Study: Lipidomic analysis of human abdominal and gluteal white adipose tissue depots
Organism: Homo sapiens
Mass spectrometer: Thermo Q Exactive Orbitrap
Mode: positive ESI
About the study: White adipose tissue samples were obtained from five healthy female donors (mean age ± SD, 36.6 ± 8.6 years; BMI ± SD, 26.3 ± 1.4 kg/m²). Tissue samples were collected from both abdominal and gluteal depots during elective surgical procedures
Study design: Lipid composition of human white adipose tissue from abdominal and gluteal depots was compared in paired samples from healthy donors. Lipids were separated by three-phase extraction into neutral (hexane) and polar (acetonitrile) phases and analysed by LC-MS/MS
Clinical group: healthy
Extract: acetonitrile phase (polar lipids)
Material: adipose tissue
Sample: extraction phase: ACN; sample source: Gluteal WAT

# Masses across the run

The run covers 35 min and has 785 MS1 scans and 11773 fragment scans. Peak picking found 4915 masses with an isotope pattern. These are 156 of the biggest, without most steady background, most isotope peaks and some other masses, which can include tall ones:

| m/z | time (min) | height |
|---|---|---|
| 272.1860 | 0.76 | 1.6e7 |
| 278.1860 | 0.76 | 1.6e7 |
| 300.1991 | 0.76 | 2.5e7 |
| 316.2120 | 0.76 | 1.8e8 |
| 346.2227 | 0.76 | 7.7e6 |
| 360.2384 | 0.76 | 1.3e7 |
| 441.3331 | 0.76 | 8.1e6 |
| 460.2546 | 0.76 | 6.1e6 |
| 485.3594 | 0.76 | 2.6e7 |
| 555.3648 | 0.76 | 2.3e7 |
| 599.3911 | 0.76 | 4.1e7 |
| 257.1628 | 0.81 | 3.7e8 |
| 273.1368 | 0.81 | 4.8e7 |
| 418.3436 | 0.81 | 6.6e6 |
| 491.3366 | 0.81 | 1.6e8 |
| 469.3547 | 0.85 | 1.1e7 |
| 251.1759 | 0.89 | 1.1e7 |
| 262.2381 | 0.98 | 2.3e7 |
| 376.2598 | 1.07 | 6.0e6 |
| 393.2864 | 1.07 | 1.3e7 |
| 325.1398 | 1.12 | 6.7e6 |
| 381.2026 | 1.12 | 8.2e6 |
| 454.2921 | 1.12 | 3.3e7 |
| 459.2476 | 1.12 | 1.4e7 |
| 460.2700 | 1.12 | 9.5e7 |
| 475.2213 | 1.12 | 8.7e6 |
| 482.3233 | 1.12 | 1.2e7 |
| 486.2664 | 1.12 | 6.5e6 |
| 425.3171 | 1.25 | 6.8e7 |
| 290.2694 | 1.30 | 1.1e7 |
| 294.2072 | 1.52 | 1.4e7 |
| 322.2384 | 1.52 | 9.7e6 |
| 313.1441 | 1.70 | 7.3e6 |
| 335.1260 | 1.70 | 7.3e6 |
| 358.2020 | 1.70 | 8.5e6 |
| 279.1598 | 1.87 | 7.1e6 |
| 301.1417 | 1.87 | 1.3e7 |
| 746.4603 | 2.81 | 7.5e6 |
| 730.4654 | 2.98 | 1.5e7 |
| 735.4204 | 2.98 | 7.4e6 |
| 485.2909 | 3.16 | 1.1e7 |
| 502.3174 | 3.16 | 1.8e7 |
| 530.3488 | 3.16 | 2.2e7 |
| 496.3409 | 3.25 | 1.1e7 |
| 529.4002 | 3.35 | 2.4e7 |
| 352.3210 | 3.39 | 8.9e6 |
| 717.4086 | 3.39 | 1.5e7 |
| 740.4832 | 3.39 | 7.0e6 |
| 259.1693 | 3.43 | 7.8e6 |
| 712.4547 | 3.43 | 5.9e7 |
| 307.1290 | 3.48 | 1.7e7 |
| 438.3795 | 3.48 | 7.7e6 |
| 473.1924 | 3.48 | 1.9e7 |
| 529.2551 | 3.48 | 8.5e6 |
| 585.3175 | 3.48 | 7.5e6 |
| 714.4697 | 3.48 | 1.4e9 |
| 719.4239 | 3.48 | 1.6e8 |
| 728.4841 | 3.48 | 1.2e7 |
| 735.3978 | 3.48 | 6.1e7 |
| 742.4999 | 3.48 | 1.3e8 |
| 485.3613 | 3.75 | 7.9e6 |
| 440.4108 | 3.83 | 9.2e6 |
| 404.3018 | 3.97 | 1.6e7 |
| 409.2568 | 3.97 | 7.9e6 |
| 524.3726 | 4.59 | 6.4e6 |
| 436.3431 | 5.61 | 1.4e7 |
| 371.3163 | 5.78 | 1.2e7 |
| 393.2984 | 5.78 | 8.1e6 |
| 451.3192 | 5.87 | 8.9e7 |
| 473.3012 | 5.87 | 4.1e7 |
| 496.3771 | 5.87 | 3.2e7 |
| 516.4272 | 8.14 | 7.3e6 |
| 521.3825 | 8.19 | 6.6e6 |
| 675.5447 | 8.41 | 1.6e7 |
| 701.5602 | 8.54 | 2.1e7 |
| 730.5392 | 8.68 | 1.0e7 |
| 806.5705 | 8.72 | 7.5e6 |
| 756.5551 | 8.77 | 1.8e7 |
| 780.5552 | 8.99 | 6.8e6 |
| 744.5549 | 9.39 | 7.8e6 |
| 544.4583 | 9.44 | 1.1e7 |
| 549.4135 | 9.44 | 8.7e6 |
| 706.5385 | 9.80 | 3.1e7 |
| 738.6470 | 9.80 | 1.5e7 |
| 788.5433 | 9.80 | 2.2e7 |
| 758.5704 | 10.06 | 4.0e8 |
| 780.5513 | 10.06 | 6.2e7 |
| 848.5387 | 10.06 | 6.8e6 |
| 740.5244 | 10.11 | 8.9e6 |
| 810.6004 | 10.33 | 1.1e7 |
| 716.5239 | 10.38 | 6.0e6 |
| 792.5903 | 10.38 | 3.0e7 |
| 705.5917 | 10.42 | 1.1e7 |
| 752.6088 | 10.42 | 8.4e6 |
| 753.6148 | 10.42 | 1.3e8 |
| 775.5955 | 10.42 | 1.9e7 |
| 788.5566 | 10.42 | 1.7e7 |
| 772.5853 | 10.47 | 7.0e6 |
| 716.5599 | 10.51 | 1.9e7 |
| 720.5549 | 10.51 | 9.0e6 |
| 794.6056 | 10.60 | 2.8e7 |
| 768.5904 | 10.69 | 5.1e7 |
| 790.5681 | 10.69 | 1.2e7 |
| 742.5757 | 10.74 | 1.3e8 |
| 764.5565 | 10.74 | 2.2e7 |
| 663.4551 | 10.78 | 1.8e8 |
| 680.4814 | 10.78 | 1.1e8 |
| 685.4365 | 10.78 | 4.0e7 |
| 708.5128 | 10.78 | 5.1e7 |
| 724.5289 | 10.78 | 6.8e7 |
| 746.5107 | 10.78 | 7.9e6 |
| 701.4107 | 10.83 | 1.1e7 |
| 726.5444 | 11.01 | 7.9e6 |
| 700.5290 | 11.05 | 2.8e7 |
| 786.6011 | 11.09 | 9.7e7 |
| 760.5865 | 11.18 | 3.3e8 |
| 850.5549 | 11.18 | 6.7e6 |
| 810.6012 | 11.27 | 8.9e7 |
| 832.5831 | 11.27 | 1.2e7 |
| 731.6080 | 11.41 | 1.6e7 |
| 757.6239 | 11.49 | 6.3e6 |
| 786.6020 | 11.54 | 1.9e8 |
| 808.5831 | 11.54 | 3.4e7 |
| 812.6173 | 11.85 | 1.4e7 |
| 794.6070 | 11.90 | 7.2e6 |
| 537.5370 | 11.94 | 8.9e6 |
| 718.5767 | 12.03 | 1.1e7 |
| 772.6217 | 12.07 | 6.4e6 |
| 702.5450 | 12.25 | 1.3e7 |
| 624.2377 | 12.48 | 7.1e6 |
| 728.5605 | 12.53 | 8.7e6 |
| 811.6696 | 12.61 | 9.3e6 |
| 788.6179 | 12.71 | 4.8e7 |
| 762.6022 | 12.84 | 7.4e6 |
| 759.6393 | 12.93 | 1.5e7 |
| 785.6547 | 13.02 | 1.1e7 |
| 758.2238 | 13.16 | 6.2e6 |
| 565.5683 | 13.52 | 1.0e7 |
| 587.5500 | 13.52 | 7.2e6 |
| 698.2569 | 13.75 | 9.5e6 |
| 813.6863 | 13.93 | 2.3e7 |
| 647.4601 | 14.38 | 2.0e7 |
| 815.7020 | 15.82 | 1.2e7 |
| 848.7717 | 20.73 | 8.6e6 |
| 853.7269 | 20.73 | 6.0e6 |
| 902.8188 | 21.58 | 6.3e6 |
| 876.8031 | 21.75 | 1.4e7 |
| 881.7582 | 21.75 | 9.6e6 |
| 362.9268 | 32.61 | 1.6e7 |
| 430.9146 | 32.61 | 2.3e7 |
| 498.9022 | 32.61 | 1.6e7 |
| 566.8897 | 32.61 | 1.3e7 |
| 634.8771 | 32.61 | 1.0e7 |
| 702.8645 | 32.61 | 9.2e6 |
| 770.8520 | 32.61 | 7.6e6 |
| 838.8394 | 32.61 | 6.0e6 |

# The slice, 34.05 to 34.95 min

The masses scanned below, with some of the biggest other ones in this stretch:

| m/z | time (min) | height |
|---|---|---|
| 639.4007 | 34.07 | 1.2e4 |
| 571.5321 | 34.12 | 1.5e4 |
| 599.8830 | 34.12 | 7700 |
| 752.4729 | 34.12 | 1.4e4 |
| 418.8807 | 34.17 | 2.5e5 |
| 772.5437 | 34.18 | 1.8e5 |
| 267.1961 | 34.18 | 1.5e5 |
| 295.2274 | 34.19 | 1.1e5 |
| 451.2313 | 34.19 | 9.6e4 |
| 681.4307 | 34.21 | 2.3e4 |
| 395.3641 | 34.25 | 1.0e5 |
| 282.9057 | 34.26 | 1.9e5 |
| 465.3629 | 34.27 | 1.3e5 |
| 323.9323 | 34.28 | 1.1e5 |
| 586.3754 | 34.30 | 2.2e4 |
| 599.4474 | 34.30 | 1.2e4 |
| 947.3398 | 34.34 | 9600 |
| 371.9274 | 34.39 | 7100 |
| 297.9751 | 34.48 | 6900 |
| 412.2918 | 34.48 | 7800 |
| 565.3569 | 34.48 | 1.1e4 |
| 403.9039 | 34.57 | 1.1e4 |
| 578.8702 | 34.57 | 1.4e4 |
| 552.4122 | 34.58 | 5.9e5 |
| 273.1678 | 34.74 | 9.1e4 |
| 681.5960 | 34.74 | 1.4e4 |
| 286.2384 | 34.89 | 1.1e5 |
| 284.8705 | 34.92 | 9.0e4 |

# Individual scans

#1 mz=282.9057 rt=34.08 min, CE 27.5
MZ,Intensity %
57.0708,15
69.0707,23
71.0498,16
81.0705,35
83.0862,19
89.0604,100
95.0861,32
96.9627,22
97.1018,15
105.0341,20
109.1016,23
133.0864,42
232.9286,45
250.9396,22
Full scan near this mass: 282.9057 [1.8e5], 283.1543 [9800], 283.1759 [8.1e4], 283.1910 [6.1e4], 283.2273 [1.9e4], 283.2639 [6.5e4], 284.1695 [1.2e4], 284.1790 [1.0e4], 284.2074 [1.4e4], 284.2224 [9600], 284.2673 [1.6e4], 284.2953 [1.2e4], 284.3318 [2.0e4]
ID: Small ions: 81.0705 C6H9+, 71.0498 C4H7O+. The spectrum may be mixed.

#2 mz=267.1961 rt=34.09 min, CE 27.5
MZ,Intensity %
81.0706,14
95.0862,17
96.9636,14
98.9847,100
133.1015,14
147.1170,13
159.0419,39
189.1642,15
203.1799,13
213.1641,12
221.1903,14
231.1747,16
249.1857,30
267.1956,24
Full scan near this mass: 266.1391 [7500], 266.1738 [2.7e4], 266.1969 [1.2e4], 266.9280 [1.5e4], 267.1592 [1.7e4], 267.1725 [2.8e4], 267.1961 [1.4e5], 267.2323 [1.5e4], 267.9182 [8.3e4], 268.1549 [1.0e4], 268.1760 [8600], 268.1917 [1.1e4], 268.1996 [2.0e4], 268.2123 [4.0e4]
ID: Ion formula C16H27O3+; adduct and structure open. (p = 0.96).
Assigned peaks: 81.0706 = C6H9+ | 95.0862 = C7H11+ | 133.1015 = C10H13+ | 147.1170 = C11H15+ | 189.1642 = C14H21+ loss of C2H6O3 | 203.1799 = C15H23+ loss of CH2O2 + H2O | 213.1641 = C16H21+ loss of 3 H2O | 221.1903 = C15H25O+ loss of CH2O2 | 231.1747 = C16H23O+ loss of 2 H2O | 249.1857 = C16H25O2+ loss of H2O | 267.1956 = precursor

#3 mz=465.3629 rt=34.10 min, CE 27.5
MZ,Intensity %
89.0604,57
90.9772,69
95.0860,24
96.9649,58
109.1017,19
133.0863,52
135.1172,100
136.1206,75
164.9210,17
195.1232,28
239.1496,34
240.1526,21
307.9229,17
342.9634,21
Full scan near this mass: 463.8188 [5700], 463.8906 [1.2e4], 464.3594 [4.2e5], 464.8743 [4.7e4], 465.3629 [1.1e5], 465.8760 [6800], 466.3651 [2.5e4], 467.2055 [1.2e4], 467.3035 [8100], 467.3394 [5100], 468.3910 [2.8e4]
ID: Small ions: 135.1172 C10H15+, 133.0863 C6H13O3+, 109.1017 C8H13+, 95.0860 C7H11+, 89.0604 C4H9O2+. Possible markers: 133.0863 (polyethylene glycol unit), 89.0604 (polyethylene glycol unit).

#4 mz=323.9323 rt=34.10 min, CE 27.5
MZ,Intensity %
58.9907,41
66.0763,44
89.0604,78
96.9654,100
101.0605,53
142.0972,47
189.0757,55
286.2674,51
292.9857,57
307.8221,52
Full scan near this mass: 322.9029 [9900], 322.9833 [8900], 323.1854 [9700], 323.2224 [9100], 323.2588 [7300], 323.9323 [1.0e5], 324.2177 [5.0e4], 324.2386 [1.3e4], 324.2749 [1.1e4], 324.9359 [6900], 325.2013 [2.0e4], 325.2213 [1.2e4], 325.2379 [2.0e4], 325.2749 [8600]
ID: Likely inorganic or metal-containing ion. This scan alone may not settle the call. (p = 0.78)

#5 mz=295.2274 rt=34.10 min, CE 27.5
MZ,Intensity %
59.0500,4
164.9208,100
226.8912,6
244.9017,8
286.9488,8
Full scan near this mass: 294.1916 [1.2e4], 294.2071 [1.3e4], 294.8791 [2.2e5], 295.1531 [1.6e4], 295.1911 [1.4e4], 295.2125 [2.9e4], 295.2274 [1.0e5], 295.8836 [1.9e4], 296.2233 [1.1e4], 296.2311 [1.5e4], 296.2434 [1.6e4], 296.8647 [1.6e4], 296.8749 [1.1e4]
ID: Ion formula probably C18H31O3+. Some main peaks are unassigned, so the spectrum may be mixed. The spectrum may be mixed.

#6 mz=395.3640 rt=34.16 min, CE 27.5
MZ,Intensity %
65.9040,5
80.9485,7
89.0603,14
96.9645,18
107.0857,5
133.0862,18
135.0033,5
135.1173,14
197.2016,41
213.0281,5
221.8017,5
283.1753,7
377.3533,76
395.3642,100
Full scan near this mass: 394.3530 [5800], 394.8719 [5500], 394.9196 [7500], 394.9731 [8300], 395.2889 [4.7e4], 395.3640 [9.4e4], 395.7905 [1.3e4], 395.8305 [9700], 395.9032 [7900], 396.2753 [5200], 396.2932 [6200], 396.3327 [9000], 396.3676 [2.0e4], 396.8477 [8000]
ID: Ion formula probably C24H47N2O2+. (p = 0.72) The spectrum may be mixed.
Assigned peaks: 107.0857 = C8H11+ | 135.1173 = C10H15+ | 197.2016 = C12H25N2+ | 377.3533 = C24H45N2O+ loss of H2O | 395.3642 = precursor

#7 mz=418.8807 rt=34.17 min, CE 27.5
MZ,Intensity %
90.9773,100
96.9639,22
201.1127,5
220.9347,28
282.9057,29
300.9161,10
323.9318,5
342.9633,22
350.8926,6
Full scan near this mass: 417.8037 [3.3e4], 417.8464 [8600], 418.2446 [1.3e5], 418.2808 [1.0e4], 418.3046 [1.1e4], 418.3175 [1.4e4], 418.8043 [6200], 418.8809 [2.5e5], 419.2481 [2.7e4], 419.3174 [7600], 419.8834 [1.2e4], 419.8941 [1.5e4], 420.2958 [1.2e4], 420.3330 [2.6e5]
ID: Likely inorganic or metal-containing ion. (p = 0.80)

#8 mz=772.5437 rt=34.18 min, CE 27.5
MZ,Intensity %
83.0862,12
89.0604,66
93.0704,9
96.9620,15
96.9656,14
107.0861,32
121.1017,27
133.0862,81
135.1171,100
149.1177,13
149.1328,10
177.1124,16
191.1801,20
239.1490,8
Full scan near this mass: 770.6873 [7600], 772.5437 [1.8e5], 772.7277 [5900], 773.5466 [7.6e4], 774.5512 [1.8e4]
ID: Ion formula probably C38H78NO14+. The call may need more than this one scan. (p = 0.80).
Assigned peaks: 83.0862 = C6H11+ | 89.0604 = C4H9O2+ | 93.0704 = C7H9+ | 107.0861 = C8H11+ | 121.1017 = C9H13+ | 133.0862 = C6H13O3+ | 135.1171 = C10H15+ | 149.1177 = C7H17O3+ | 149.1328 = C11H17+ | 177.1124 = C8H17O4+ | 191.1801 = C14H23+ | 239.1490 = C10H23O6+

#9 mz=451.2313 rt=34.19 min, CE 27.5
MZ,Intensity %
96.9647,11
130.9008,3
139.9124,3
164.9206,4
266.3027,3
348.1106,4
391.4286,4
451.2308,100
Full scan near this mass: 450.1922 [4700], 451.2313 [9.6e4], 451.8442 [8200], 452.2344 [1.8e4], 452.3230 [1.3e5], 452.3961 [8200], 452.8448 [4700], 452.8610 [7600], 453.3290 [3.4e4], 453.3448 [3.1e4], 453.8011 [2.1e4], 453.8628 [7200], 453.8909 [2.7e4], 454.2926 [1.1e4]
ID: Ion formula C22H36NaO8+; adduct and structure open. This ion alone may not settle the call.

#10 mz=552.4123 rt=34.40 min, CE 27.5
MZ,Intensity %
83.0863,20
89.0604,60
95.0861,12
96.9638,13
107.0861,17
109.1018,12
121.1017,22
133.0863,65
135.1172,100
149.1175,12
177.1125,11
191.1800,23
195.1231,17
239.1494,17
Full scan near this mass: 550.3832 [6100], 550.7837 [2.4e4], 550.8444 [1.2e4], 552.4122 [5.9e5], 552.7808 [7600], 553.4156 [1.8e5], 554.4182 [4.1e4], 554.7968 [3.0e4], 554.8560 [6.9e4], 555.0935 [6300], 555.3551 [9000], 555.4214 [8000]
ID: Ion formula probably C28H58NO9+. (p = 0.64).
Assigned peaks: 83.0863 = C6H11+ | 89.0604 = C4H9O2+ | 95.0861 = C7H11+ | 107.0861 = C8H11+ | 109.1018 = C8H13+ | 121.1017 = C9H13+ | 133.0863 = C6H13O3+ | 135.1172 = C10H15+ | 149.1175 = C7H17O3+ | 177.1125 = C8H17O4+ | 191.1800 = C14H23+ | 195.1231 = C8H19O5+ | 239.1494 = C10H23O6+

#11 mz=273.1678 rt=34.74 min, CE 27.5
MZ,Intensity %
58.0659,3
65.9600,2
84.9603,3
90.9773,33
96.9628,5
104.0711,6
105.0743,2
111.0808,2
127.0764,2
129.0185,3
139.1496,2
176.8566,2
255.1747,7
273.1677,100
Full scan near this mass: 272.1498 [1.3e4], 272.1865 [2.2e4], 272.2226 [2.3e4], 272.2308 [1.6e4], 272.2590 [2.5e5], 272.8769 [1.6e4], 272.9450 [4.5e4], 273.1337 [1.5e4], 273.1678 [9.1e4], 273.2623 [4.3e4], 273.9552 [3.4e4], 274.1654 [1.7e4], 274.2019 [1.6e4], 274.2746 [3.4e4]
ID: Likely inorganic or metal-containing ion. This scan alone may not settle the call. (p = 0.78) The spectrum may be mixed.

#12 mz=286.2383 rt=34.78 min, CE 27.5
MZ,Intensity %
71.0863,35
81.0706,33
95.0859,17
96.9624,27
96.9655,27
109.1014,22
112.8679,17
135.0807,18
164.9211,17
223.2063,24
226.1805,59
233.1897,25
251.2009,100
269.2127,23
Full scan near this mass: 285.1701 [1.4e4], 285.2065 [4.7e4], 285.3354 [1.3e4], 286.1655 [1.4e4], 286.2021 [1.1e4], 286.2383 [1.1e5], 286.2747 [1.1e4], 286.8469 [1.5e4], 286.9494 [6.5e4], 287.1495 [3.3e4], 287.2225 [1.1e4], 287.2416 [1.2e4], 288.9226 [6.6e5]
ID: Ion formula probably C16H32NO3+. (p = 0.89).
Assigned peaks: 71.0863 = C5H11+ | 81.0706 = C6H9+ | 95.0859 = C7H11+ | 109.1014 = C8H13+ | 135.0807 = C9H11O+ | 223.2063 = C15H27O+ loss of CH5NO2 | 226.1805 = C13H24NO2+ loss of C3H8O | 251.2009 = C16H27O2+ loss of H2O + NH3 | 269.2127 = C16H29O3+ loss of NH3

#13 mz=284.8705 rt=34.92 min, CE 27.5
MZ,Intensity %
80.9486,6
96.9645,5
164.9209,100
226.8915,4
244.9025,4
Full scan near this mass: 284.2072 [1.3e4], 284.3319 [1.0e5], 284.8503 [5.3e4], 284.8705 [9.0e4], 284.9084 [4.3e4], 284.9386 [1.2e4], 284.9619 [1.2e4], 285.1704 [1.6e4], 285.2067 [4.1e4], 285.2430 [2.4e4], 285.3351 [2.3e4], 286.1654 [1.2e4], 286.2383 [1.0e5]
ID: Likely inorganic or metal-containing ion. (p = 0.80) The spectrum may be mixed.

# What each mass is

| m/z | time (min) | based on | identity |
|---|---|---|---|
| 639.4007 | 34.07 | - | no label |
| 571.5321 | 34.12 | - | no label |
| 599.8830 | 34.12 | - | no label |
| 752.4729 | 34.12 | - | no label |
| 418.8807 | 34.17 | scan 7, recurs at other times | probably an inorganic or metal-containing ion (perhaps background, or a peak's tail) |
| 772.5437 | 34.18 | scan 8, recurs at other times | tentatively C38H78NO14+ (perhaps background, or a peak's tail) |
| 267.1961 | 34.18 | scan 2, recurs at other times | C16H27O3+ (perhaps background, or a peak's tail) |
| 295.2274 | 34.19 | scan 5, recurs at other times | tentatively C18H31O3+ (the spectrum may be mixed) (perhaps background, or a peak's tail) |
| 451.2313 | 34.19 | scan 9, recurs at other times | probably C22H36NaO8+ (perhaps background, or a peak's tail) |
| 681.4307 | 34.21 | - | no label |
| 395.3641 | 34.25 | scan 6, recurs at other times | tentatively C24H47N2O2+ (the spectrum may be mixed) (perhaps background, or a peak's tail) |
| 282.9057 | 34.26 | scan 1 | no label |
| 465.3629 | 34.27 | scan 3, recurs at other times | no label (perhaps background, or a peak's tail) |
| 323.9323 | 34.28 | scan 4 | probably an inorganic or metal-containing ion |
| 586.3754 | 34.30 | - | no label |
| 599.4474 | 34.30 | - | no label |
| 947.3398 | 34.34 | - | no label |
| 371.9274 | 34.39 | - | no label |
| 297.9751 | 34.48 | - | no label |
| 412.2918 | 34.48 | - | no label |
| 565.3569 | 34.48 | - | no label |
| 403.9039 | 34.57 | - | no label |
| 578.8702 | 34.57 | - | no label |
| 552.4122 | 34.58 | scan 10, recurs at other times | tentatively C28H58NO9+ (perhaps background, or a peak's tail) |
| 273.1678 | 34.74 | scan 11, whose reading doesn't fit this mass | no label |
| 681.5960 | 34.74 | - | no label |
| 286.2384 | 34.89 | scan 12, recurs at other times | tentatively C16H32NO3+ (perhaps background, or a peak's tail) |
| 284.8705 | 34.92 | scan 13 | probably an inorganic or metal-containing ion |